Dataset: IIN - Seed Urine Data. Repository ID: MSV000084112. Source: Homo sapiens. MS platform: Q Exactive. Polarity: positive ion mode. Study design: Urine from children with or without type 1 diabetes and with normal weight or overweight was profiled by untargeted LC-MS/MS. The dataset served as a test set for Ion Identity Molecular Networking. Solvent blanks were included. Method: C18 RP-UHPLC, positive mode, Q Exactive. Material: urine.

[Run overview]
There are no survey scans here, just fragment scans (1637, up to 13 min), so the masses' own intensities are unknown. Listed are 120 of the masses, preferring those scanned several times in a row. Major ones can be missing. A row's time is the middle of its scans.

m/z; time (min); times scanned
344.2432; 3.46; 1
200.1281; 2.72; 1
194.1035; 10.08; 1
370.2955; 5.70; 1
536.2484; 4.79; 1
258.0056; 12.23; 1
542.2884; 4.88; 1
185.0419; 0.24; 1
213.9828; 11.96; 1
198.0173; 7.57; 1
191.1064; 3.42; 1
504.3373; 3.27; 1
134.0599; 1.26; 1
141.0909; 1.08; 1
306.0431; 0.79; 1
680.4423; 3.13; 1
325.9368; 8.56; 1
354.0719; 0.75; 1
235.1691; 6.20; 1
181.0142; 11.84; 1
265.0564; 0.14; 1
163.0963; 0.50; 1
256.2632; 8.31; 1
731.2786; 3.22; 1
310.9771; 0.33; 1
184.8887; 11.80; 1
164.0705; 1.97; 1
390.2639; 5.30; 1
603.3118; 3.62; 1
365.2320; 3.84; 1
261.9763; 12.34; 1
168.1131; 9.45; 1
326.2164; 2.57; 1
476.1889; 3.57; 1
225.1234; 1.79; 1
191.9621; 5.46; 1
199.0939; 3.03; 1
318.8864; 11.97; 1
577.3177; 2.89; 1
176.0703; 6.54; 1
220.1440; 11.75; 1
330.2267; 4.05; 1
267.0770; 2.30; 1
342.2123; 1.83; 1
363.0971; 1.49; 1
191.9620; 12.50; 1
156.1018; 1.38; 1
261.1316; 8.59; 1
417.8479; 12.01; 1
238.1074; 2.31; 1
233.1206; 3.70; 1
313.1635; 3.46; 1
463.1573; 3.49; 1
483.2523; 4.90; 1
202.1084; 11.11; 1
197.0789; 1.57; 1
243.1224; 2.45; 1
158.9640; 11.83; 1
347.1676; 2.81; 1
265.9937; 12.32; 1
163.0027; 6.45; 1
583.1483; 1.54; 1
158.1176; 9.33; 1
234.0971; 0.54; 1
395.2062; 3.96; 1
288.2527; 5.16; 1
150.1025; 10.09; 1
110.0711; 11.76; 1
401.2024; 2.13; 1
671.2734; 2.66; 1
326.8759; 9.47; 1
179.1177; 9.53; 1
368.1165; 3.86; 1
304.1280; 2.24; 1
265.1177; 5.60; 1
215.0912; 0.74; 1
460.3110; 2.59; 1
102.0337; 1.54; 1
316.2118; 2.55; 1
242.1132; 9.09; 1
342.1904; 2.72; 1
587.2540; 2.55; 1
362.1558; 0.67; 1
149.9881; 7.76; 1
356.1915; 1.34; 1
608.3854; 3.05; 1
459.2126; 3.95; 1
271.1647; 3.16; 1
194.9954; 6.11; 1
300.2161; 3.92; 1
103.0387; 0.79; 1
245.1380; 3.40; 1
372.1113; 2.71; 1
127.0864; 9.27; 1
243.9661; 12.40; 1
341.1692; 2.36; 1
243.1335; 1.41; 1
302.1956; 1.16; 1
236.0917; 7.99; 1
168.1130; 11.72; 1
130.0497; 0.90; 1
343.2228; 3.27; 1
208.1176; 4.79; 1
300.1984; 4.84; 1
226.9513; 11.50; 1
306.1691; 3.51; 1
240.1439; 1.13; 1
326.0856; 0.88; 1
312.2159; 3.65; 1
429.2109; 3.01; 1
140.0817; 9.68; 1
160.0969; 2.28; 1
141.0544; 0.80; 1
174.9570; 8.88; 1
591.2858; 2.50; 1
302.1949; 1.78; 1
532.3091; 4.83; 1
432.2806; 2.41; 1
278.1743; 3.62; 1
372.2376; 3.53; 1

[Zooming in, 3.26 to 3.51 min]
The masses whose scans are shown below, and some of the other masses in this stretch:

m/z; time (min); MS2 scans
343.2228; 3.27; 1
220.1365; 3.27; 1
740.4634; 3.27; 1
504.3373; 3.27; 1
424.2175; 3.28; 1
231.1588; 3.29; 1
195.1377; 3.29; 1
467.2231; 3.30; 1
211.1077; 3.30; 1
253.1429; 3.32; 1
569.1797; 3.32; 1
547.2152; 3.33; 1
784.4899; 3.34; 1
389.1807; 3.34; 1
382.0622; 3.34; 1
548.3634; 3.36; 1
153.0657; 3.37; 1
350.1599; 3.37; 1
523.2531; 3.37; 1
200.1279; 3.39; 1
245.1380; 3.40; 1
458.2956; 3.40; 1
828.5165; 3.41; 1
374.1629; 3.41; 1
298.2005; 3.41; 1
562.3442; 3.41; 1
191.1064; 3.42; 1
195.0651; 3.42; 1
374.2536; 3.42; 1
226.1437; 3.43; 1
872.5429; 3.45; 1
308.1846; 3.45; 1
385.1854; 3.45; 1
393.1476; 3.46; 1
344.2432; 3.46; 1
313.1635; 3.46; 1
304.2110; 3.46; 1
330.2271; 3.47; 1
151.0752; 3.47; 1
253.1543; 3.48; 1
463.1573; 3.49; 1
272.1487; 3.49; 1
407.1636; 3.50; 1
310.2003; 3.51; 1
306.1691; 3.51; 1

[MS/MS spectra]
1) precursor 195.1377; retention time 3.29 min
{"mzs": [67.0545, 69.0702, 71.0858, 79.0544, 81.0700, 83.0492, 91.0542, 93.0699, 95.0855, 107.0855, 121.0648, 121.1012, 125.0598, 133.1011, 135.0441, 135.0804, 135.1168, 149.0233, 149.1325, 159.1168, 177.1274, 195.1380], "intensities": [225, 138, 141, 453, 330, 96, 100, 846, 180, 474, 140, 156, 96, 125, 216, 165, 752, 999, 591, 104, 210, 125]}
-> The ion is C12H19O2+. Confidence 1.00.
Peak formulas, by exact mass:
  67.0545 = C5H7+
  69.0702 = C5H9+
  71.0858 = C5H11+
  79.0544 = C6H7+
  81.0700 = C6H9+
  83.0492 = C5H7O+
  91.0542 = C7H7+
  93.0699 = C7H9+
  95.0855 = C7H11+
  107.0855 = C8H11+ (C4H8O2 lost)
  121.0648 = C8H9O+ (C4H10O lost)
  121.1012 = C9H13+ (C3H6O2 lost)
  125.0598 = C7H9O2+ (C5H10 lost)
  133.1011 = C10H13+ (C2H6O2 lost)
  135.0804 = C9H11O+ (C3H8O lost)
  135.1168 = C10H15+ (C2H4O2 lost)
  149.1325 = C11H17+ (CH2O2 lost)
  159.1168 = C12H15+ (2 H2O lost)
  177.1274 = C12H17O+ (H2O lost)
  195.1380 = C12H19O2+ precursor
Structure candidates, most likely first:
  Dihydrojasmonic Acid, CCCCCC1C(=O)CCC1CC(=O)O as [M+H-H2O]+ (17%)
  Cnidilide, CCCCC1OC(=O)C2C=CCCC12 as [M+H]+ (4%)
  something else (79%)

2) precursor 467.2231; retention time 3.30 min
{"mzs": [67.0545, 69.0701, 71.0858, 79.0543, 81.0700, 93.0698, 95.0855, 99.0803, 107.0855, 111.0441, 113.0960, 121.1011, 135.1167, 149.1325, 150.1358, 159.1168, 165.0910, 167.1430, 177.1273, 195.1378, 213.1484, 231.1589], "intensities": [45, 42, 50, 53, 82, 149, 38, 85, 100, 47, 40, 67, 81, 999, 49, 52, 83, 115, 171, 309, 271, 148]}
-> Tentative composition C19H35N2O11+. Confidence 0.77.
Peak formulas, by exact mass:
  67.0545 = C5H7+
  69.0701 = C5H9+
  71.0858 = C5H11+
  79.0543 = C6H7+
  81.0700 = C6H9+
  93.0698 = C7H9+
  99.0803 = C6H11O+
  107.0855 = C8H11+
  111.0441 = C6H7O2+
  113.0960 = C7H13O+
  121.1011 = C9H13+
  135.1167 = C10H15+
  149.1325 = C11H17+
  159.1168 = C12H15+
  165.0910 = C10H13O2+
  167.1430 = C11H19O+
  177.1273 = C12H17O+
  195.1378 = C12H19O2+
  213.1484 = C12H21O3+
  231.1589 = C12H23O4+

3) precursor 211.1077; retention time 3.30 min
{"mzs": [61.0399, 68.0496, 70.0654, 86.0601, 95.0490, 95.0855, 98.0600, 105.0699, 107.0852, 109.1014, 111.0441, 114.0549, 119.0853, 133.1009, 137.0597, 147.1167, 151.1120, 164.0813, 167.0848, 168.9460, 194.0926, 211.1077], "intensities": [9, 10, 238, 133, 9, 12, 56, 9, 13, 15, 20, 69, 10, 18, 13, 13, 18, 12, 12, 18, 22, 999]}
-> [M+H]+ of C10H14N2O3; a weak lead is Cyclic-Pro-hyp, O=C1C2CC(O)CN2C(=O)C2CCCN12 or something close to it. Confidence 0.59. Class: Carboxylic acids and derivatives.
Peak formulas, by exact mass:
  68.0496 = C4H6N+
  70.0654 = C4H8N+
  86.0601 = C4H8NO+
  95.0855 = C7H11+
  98.0600 = C5H8NO+
  107.0852 = C8H11+
  109.1014 = C8H13+
  111.0441 = C6H7O2+
  114.0549 = C5H8NO2+ (C5H7NO lost)
  119.0853 = C9H11+ (CH4N2O3 lost)
  137.0597 = C8H9O2+ (C2H6N2O lost)
  211.1077 = C10H15N2O3+ precursor

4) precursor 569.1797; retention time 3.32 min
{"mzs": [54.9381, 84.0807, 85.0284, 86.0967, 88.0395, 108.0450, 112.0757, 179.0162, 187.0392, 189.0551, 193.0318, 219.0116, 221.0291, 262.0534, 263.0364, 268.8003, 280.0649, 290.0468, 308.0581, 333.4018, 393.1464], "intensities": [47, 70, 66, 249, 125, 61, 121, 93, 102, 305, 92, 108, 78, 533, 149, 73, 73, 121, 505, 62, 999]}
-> Tentative composition C25H33N2O11S+. Confidence 0.62.
Peak formulas, by exact mass:
  84.0807 = C5H10N+
  85.0284 = C4H5O2+
  86.0967 = C5H12N+
  88.0395 = C3H6NO2+
  108.0450 = C6H6NO+
  112.0757 = C6H10NO+
  179.0162 = C9H7O2S+
  189.0551 = C11H9O3+
  193.0318 = C10H9O2S+
  219.0116 = C11H7O3S+
  221.0291 = C7H9O8+
  262.0534 = C13H12NO3S+
  290.0468 = C14H12NO4S+
  308.0581 = C14H14NO5S+
  393.1464 = C19H25N2O5S+

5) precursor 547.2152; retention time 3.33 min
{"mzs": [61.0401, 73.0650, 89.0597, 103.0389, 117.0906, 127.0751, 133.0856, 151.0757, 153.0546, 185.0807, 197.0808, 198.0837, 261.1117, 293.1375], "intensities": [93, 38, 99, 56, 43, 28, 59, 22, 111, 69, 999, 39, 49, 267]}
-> Small ions: 153.0546 C8H9O3+, 103.0389 C4H7O3+, 89.0597 C4H9O2+.

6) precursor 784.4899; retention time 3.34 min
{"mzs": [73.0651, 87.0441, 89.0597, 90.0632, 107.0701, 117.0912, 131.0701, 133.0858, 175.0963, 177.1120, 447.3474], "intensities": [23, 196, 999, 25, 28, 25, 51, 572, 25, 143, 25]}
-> [M+NH4]+ of C34H70O18, probably HO-PEG17-OH, OCCOCCOCCOCCOCCOCCOCCOCCOCCOCCOCCOCCOCCOCCOCCOCCOCCO. Confidence 0.87. Class: Organooxygen compounds.
Peak formulas, by exact mass:
  87.0441 = C4H7O2+
  89.0597 = C4H9O2+ from *CCOCCO
  131.0701 = C6H11O3+
  133.0858 = C6H13O3+ from *CCOCCOCCO
  177.1120 = C8H17O4+ from *CCOCCOCCOCCO
Structure candidates for C34H70O18 [M+NH4]+, most likely first:
  HO-PEG17-OH, OCCOCCOCCOCCOCCOCCOCCOCCOCCOCCOCCOCCOCCOCCOCCOCCOCCO (87%)
  something else (13%)

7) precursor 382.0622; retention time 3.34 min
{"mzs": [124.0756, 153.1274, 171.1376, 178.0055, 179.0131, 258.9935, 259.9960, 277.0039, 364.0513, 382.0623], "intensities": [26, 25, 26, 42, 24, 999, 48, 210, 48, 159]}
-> C16H17ClN3O4S+; most likely C16H16ClN3O4S as [M+H]+. No structure assigned. Confidence 0.78. Class: Diazanaphthalenes.
Peak formulas, by exact mass:
  178.0055 = C9H5ClNO+
  258.9935 = C9H8ClN2O3S+
  277.0039 = C9H10ClN2O4S+
  364.0513 = C16H15ClN3O3S+ (H2O lost)
  382.0623 = C16H17ClN3O4S+ precursor
Structure candidates for C16H16ClN3O4S [M+H]+, most likely first:
  Cc1ccc(O)c(N2C(=O)c3cc(S(N)(=O)=O)c(Cl)cc3NC2C)c1 (in silico) (3%)
  Cc1cccc(O)c1N1C(=O)c2cc(S(N)(=O)=O)c(Cl)cc2NC1C (in silico) (3%)
  CC1Nc2cc(Cl)c(S(N)(=O)=O)cc2C(=O)N1c1ccccc1CO (in silico) (3%)
  Cc1cc(N2C(=O)c3cc(S(N)(=O)=O)c(Cl)cc3NC2C)ccc1O (in silico) (3%)
  something else (88%)

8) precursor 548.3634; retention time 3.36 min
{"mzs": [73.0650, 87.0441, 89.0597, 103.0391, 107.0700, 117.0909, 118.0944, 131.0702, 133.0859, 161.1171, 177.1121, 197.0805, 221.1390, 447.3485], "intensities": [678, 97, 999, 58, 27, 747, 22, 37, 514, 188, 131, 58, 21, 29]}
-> C24H54NO12+; most likely C24H50O12 as [M+NH4]+. No structure assigned. Confidence 0.99. Class: Organooxygen compounds.
Peak formulas, by exact mass:
  73.0650 = C4H9O+
  87.0441 = C4H7O2+
  89.0597 = C4H9O2+
  103.0391 = C4H7O3+
  117.0909 = C6H13O2+
  133.0859 = C6H13O3+
  161.1171 = C8H17O3+
  177.1121 = C8H17O4+
  197.0805 = C10H13O4+
Structure candidates for C24H50O12 [M+NH4]+, most likely first:
  CCOCCOCCOCCOCCOCCOCCOCCOCCOCCOCCOCCO (in silico) (20%)
  CCC(O)COCCOCCOCCOCCOCCOCCOCCOCCOCCOCCO (3%)
  something else (77%)

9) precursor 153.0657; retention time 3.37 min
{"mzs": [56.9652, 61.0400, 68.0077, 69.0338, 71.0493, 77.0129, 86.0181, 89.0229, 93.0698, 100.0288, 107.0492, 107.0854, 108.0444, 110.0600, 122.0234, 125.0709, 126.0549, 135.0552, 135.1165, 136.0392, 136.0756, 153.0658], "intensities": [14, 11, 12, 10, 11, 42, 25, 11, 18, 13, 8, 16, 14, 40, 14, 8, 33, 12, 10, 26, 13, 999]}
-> [M+H]+ of C7H8N2O2, probably N1-Methyl-2-pyridone-5-carboxamide, Cn1cc(C(N)=O)ccc1=O. Confidence 0.84.
Peak formulas, by exact mass:
  69.0338 = C4H5O+ (C3H4N2O lost)
  71.0493 = C4H7O+ (C3H2N2O lost)
  77.0129 = C4HN2+ (C3H8O2 lost)
  108.0444 = C6H6NO+ (CH3NO lost)
  110.0600 = C6H8NO+ (HNCO lost)
  122.0234 = C6H4NO2+ (CH5N lost)
  125.0709 = C6H9N2O+ (CO lost)
  126.0549 = C6H8NO2+ (HCN lost)
  135.0552 = C7H7N2O+ (H2O lost)
  136.0392 = C7H6NO2+ (NH3 lost)
  153.0658 = C7H9N2O2+ precursor
Structure candidates for C7H8N2O2 [M+H]+, most likely first:
  N1-Methyl-2-pyridone-5-carboxamide, Cn1cc(C(N)=O)ccc1=O (84%)
  something else (16%)

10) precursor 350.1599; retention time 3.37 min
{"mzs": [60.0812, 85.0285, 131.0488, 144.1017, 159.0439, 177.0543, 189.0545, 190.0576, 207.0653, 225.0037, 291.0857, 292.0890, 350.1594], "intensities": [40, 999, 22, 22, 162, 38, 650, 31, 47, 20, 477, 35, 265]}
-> The ion is C18H24NO6+. Confidence 0.92.
Peak formulas, by exact mass:
  60.0812 = C3H10N+
  85.0285 = C4H5O2+
  159.0439 = C10H7O2+
  189.0545 = C11H9O3+
  207.0653 = C11H11O4+
  291.0857 = C15H15O6+ (C3H9N lost)
  350.1594 = C18H24NO6+ precursor

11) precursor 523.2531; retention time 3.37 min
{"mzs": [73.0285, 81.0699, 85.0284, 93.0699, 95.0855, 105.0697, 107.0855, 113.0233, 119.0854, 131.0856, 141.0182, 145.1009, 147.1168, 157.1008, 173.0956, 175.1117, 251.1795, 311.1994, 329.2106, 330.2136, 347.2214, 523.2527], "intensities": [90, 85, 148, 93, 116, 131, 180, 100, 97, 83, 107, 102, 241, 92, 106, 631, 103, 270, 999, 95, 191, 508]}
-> C27H39O10+; most likely C27H38O10 as [M+H]+. No structure assigned. Confidence 0.93. Class: Steroids and steroid derivatives.
Peak formulas, by exact mass:
  73.0285 = C3H5O2+
  81.0699 = C6H9+
  85.0284 = C4H5O2+
  93.0699 = C7H9+
  95.0855 = C7H11+
  105.0697 = C8H9+
  107.0855 = C8H11+
  113.0233 = C5H5O3+
  119.0854 = C9H11+
  131.0856 = C10H11+
  141.0182 = C6H5O4+
  145.1009 = C11H13+
  147.1168 = C11H15+
  157.1008 = C12H13+
  173.0956 = C12H13O+
  175.1117 = C12H15O+
  251.1795 = C19H23+
  311.1994 = C21H27O2+
  329.2106 = C21H29O3+
  347.2214 = C21H31O4+
  523.2527 = C27H39O10+ precursor

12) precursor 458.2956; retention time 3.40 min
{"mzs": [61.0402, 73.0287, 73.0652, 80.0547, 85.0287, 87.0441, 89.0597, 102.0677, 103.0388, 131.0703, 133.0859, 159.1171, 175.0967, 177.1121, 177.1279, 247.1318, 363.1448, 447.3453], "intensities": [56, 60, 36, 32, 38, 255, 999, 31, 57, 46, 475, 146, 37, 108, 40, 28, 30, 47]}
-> C20H44NO10+; most likely C20H40O10 as [M+NH4]+. No structure assigned. Confidence 0.89. Class: Organooxygen compounds.
Peak formulas, by exact mass:
  73.0287 = C3H5O2+
  87.0441 = C4H7O2+
  89.0597 = C4H9O2+
  103.0388 = C4H7O3+
  131.0703 = C6H11O3+
  133.0859 = C6H13O3+
  159.1171 = C12H15+
  177.1121 = C8H17O4+
  177.1279 = C12H17O+
Structure candidates, most likely first:
  1,4,7,10,13,16,19,22,25,28-decaoxacyclotriacontane, C1COCCOCCOCCOCCOCCOCCOCCOCCOCCO1 as [M+NH4]+ (15%)
  NCCOCCOCCOCCOCCOCCOCCOCCOCCOCCO as [M+H]+ (11%)
  C=COCCOCCOCCOCCOCCOCCOCCOCCOCCO as [M+NH4]+ (in silico) (8%)
  something else (66%)

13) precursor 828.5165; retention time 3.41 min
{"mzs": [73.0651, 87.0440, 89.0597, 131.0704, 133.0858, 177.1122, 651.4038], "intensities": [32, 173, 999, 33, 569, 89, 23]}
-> [M+NH4]+ of C36H74O19; best candidate, uncertain: OCCOCCOCCOCCOCCOCCOCCOCCOCCOCCOCCOCCOCCOCCOCCOCCOCCOCCO. Confidence 0.70. Class: Organooxygen compounds.
Peak formulas, by exact mass:
  87.0440 = C4H7O2+
  89.0597 = C4H9O2+
  133.0858 = C6H13O3+
  177.1122 = C8H17O4+
Structure candidates for C36H74O19 [M+NH4]+, most likely first:
  OCCOCCOCCOCCOCCOCCOCCOCCOCCOCCOCCOCCOCCOCCOCCOCCOCCOCCO (70%)
  something else (30%)

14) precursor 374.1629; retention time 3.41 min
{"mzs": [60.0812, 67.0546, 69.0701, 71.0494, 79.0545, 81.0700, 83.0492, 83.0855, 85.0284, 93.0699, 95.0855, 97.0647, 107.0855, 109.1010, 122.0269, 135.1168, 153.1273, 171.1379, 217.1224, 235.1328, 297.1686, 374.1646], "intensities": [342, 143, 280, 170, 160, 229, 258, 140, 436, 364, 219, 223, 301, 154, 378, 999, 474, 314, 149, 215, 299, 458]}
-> The ion is C17H28NO6S+. Confidence 0.97. Class: Carboxylic acids and derivatives. A better scan would help confirm this.
Peak formulas, by exact mass:
  60.0812 = C3H10N+
  67.0546 = C5H7+
  69.0701 = C5H9+
  71.0494 = C4H7O+
  79.0545 = C6H7+
  81.0700 = C6H9+
  83.0492 = C5H7O+
  83.0855 = C6H11+
  85.0284 = C4H5O2+
  93.0699 = C7H9+
  95.0855 = C7H11+
  97.0647 = C6H9O+
  107.0855 = C8H11+
  109.1010 = C8H13+
  122.0269 = C3H8NO2S+
  135.1168 = C10H15+
  153.1273 = C10H17O+
  171.1379 = C10H19O2+
  217.1224 = C14H17O2+
  235.1328 = C14H19O3+
  297.1686 = C16H25O5+ (CH3NOS lost)
  374.1646 = C17H28NO6S+ precursor

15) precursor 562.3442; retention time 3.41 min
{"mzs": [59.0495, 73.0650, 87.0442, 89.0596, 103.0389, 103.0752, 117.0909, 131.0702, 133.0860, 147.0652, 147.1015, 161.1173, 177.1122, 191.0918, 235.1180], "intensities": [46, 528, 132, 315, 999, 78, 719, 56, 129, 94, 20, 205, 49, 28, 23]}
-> C24H52NO13+; most likely C24H48O13 as [M+NH4]+. No structure assigned. Confidence 0.92. Class: Carboxylic acids and derivatives.
Peak formulas, by exact mass:
  59.0495 = C3H7O+
  73.0650 = C4H9O+
  87.0442 = C4H7O2+
  89.0596 = C4H9O2+
  103.0389 = C4H7O3+
  103.0752 = C5H11O2+
  117.0909 = C6H13O2+
  131.0702 = C6H11O3+
  133.0860 = C6H13O3+
  147.0652 = C6H11O4+
  161.1173 = C8H17O3+
  177.1122 = C8H17O4+
Structure candidates for C24H48O13 [M+NH4]+, most likely first:
  CCOC(=O)COCCOCCOCCOCCOCCOCCOCCOCCOCCOCCO (in silico) (19%)
  COC(=O)CCOCCOCCOCCOCCOCCOCCOCCOCCOCCOCCO (3%)
  something else (78%)

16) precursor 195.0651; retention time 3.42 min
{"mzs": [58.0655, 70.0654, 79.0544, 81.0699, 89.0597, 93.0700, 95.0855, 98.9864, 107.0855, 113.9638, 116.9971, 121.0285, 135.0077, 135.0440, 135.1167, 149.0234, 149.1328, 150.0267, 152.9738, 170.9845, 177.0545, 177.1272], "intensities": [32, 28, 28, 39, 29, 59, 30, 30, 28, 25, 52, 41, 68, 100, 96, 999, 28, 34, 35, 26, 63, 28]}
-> The ion is C10H11O4+. Confidence 0.99.
Peak formulas, by exact mass:
  93.0700 = C7H9+
  121.0285 = C7H5O2+ (C3H6O2 lost)
  135.0440 = C8H7O2+ (C2H4O2 lost)
  149.0234 = C8H5O3+ (C2H6O lost)
  177.0545 = C10H9O3+ (H2O lost)

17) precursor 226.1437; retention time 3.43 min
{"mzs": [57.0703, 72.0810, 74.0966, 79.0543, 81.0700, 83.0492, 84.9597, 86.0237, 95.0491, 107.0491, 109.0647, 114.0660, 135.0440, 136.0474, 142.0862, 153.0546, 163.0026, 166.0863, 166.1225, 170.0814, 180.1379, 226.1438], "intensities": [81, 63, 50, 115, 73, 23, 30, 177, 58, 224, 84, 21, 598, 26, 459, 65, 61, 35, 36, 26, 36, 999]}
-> The ion is C12H20NO3+. Confidence 0.99.
Peak formulas, by exact mass:
  57.0703 = C4H9+
  72.0810 = C4H10N+
  74.0966 = C4H12N+
  79.0543 = C6H7+
  81.0700 = C6H9+
  86.0237 = C3H4NO2+
  95.0491 = C6H7O+
  107.0491 = C7H7O+
  109.0647 = C7H9O+
  142.0862 = C7H12NO2+ (C5H8O lost)
  153.0546 = C8H9O3+ (C4H11N lost)
  166.0863 = C9H12NO2+ (C3H8O lost)
  166.1225 = C10H16NO+ (C2H4O2 lost)
  170.0814 = C8H12NO3+ (C4H8 lost)
  180.1379 = C11H18NO+ (CH2O2 lost)
  226.1438 = C12H20NO3+ precursor

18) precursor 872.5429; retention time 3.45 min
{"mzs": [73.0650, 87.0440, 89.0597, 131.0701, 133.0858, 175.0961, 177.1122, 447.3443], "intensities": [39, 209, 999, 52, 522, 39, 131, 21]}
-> [M+NH4]+ of C38H78O20, probably OCCOCCOCCOCCOCCOCCOCCOCCOCCOCCOCCOCCOCCOCCOCCOCCOCCOCCOCCO. Confidence 0.73. Class: Organooxygen compounds.
Peak formulas, by exact mass:
  87.0440 = C4H7O2+
  89.0597 = C4H9O2+ from *CCOCCO
  131.0701 = C6H11O3+
  133.0858 = C6H13O3+ from *CCOCCOCCO
  177.1122 = C8H17O4+ from *CCOCCOCCOCCO
Structure candidates for C38H78O20 [M+NH4]+, most likely first:
  OCCOCCOCCOCCOCCOCCOCCOCCOCCOCCOCCOCCOCCOCCOCCOCCOCCOCCOCCO (73%)
  something else (27%)

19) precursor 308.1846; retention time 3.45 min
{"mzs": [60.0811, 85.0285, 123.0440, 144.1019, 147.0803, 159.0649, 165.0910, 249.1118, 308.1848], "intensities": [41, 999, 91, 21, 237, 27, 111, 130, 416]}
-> The ion is C17H26NO4+. Confidence 1.00.
Peak formulas, by exact mass:
  60.0811 = C3H10N+
  85.0285 = C4H5O2+
  123.0440 = C7H7O2+
  147.0803 = C10H11O+
  165.0910 = C10H13O2+
  249.1118 = C14H17O4+ (C3H9N lost)
  308.1848 = C17H26NO4+ precursor

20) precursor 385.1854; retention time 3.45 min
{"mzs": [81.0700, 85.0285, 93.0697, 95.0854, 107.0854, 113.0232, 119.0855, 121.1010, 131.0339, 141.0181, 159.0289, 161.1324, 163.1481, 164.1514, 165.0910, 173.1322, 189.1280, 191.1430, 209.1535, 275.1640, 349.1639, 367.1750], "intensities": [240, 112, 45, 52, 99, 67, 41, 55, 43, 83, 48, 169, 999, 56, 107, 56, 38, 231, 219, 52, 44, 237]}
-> C19H29O8+; most likely C19H28O8 as [M+H]+. No structure assigned. Confidence 0.84.
Peak formulas, by exact mass:
  81.0700 = C6H9+
  85.0285 = C4H5O2+
  93.0697 = C7H9+
  95.0854 = C7H11+
  107.0854 = C8H11+
  113.0232 = C5H5O3+
  119.0855 = C9H11+
  121.1010 = C9H13+
  131.0339 = C5H7O4+
  141.0181 = C6H5O4+
  159.0289 = C6H7O5+
  161.1324 = C12H17+
  163.1481 = C12H19+
  165.0910 = C10H13O2+
  173.1322 = C13H17+
  191.1430 = C13H19O+
  209.1535 = C13H21O2+
  275.1640 = C17H23O3+
  349.1639 = C19H25O6+ (2 H2O lost)
  367.1750 = C19H27O7+ (H2O lost)

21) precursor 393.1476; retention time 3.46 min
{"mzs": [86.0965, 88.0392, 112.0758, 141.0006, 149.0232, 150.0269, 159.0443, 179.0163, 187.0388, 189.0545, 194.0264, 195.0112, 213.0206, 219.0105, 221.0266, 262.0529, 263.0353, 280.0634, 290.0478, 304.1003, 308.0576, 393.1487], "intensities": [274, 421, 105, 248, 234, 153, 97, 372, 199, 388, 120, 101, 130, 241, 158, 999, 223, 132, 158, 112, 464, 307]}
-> C19H25N2O5S+; most likely C19H24N2O5S as [M+H]+. No structure assigned. Confidence 0.82.
Peak formulas, by exact mass:
  86.0965 = C5H12N+
  88.0392 = C3H6NO2+
  112.0758 = C6H10NO+
  141.0006 = C6H5O2S+
  149.0232 = C8H5O3+
  159.0443 = C10H7O2+
  179.0163 = C9H7O2S+
  189.0545 = C11H9O3+
  194.0264 = C9H8NO2S+
  195.0112 = C9H7O3S+
  219.0105 = C11H7O3S+
  221.0266 = C11H9O3S+
  262.0529 = C13H12NO3S+
  280.0634 = C13H14NO4S+
  290.0478 = C14H12NO4S+
  304.1003 = C16H18NO3S+ (C3H7NO2 lost)
  308.0576 = C14H14NO5S+ (C5H11N lost)
  393.1487 = C19H25N2O5S+ precursor

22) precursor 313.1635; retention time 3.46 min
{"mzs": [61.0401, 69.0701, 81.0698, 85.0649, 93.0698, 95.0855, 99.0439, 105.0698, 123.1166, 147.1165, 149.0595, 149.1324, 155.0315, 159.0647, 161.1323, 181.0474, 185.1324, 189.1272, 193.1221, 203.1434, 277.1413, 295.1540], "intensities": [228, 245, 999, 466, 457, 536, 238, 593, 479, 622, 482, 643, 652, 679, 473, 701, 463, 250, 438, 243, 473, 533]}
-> Neutral losses: H2O to 295.1540. Small ions: 161.1323 C12H17+, 149.1324 C11H17+, 147.1165 C11H15+, 123.1166 C9H15+, 105.0698 C8H9+, 95.0855 C7H11+, 93.0698 C7H9+, 85.0649 C5H9O+, 81.0698 C6H9+, 69.0701 C5H9+.

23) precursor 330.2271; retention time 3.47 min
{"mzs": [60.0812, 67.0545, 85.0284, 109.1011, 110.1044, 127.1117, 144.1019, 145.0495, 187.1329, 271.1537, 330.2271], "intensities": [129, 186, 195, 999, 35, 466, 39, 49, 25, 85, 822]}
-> C17H32NO5+; most likely C17H31NO5 as [M+H]+. No structure assigned. Confidence 0.90.
Peak formulas, by exact mass:
  60.0812 = C3H10N+
  67.0545 = C5H7+
  85.0284 = C4H5O2+
  109.1011 = C8H13+
  127.1117 = C8H15O+
  145.0495 = C6H9O4+
  271.1537 = C14H23O5+ (C3H9N lost)
  330.2271 = C17H32NO5+ precursor

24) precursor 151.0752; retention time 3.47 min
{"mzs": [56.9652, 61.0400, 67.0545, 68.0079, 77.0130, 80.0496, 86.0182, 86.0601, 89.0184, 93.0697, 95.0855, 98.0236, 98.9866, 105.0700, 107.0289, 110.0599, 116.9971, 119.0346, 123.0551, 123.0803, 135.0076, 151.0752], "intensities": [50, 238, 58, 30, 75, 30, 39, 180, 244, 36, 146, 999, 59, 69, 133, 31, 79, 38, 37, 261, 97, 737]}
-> The ion is C9H11O2+. A better scan would help confirm this. Some main peaks are unassigned, so the spectrum may be mixed.

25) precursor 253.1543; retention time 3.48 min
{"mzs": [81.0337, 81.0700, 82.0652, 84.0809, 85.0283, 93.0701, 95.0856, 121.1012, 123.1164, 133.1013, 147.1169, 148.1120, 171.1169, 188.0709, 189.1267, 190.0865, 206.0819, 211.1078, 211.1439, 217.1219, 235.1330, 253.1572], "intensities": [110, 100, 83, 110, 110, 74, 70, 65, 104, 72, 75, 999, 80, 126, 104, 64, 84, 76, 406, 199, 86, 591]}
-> Neutral losses: C2H2O to 211.1439. Small ions: 148.1120 C10H14N+, 147.1169 C11H15+, 133.1013 C10H13+, 123.1164 C9H15+, 121.1012 C9H13+, 95.0856 C7H11+, 93.0701 C7H9+, 85.0283 C4H5O2+, 84.0809 C5H10N+, 82.0652 C5H8N+, 81.0700 C6H9+, 81.0337 C5H5O+. Tentative formulas, best first: C13H21N2O3+ 0.31.

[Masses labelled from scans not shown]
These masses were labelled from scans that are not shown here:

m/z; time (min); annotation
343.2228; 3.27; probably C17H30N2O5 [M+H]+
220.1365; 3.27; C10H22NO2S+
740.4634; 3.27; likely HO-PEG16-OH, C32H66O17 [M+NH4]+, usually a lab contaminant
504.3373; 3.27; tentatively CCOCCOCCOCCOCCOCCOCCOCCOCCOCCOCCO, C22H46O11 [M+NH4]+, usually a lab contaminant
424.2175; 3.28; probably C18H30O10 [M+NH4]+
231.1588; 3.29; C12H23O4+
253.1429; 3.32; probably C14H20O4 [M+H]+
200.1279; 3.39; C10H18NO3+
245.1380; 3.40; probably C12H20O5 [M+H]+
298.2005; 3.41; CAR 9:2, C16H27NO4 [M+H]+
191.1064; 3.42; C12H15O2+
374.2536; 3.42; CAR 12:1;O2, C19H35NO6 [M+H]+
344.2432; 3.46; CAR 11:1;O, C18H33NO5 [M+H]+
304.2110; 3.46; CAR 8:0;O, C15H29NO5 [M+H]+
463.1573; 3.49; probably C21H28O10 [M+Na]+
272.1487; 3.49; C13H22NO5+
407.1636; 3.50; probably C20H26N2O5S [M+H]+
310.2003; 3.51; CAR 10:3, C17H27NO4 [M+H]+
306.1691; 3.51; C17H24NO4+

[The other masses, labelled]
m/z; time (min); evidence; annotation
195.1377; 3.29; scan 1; C12H19O2+
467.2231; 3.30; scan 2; tentatively C19H35N2O11+
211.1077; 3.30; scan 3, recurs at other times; tentatively Cyclic-Pro-hyp or an isomer, C10H14N2O3 [M+H]+ (perhaps background, or a peak's tail)
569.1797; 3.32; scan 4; tentatively C25H33N2O11S+
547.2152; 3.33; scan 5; no label
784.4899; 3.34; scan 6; likely HO-PEG17-OH, C34H70O18 [M+NH4]+, usually a lab contaminant
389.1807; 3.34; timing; probably [M+H-H2O]+ of the molecule that gives 424.2175 (C18H30O10)
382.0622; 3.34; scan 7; probably C16H16ClN3O4S [M+H]+
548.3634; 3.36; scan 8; probably C24H50O12 [M+NH4]+, in a PEG-type series, so probably a contaminant
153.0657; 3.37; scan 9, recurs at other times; likely N1-Methyl-2-pyridone-5-carboxamide, C7H8N2O2 [M+H]+ (perhaps background, or a peak's tail)
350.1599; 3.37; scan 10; C18H24NO6+
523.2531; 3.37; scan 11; probably C27H38O10 [M+H]+
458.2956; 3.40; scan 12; probably C20H40O10 [M+NH4]+
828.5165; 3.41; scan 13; tentatively OCCOCCOCCOCCOCCOCCOCCOCCOCCOCCOCCOCCOCCOCCOCCOCCOCCOCCO, C36H74O19 [M+NH4]+, usually a lab contaminant
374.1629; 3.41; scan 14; probably C17H28NO6S+
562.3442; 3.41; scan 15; probably C24H48O13 [M+NH4]+
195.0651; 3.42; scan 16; C10H11O4+
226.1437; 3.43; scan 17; C12H20NO3+
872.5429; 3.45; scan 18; likely OCCOCCOCCOCCOCCOCCOCCOCCOCCOCCOCCOCCOCCOCCOCCOCCOCCOCCOCCO, C38H78O20 [M+NH4]+, usually a lab contaminant
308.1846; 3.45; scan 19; C17H26NO4+
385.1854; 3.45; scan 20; probably C19H28O8 [M+H]+
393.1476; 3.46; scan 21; probably C19H24N2O5S [M+H]+
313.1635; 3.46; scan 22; no label
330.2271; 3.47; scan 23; probably C17H31NO5 [M+H]+
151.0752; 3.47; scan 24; probably C9H11O2+ (the spectrum may be mixed)
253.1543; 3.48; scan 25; no label

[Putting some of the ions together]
- At 3.28 min, 2 masses probably come from one molecule, C18H30O10: 424.2175 [M+NH4]+ and 389.1807 [M+H-H2O]+.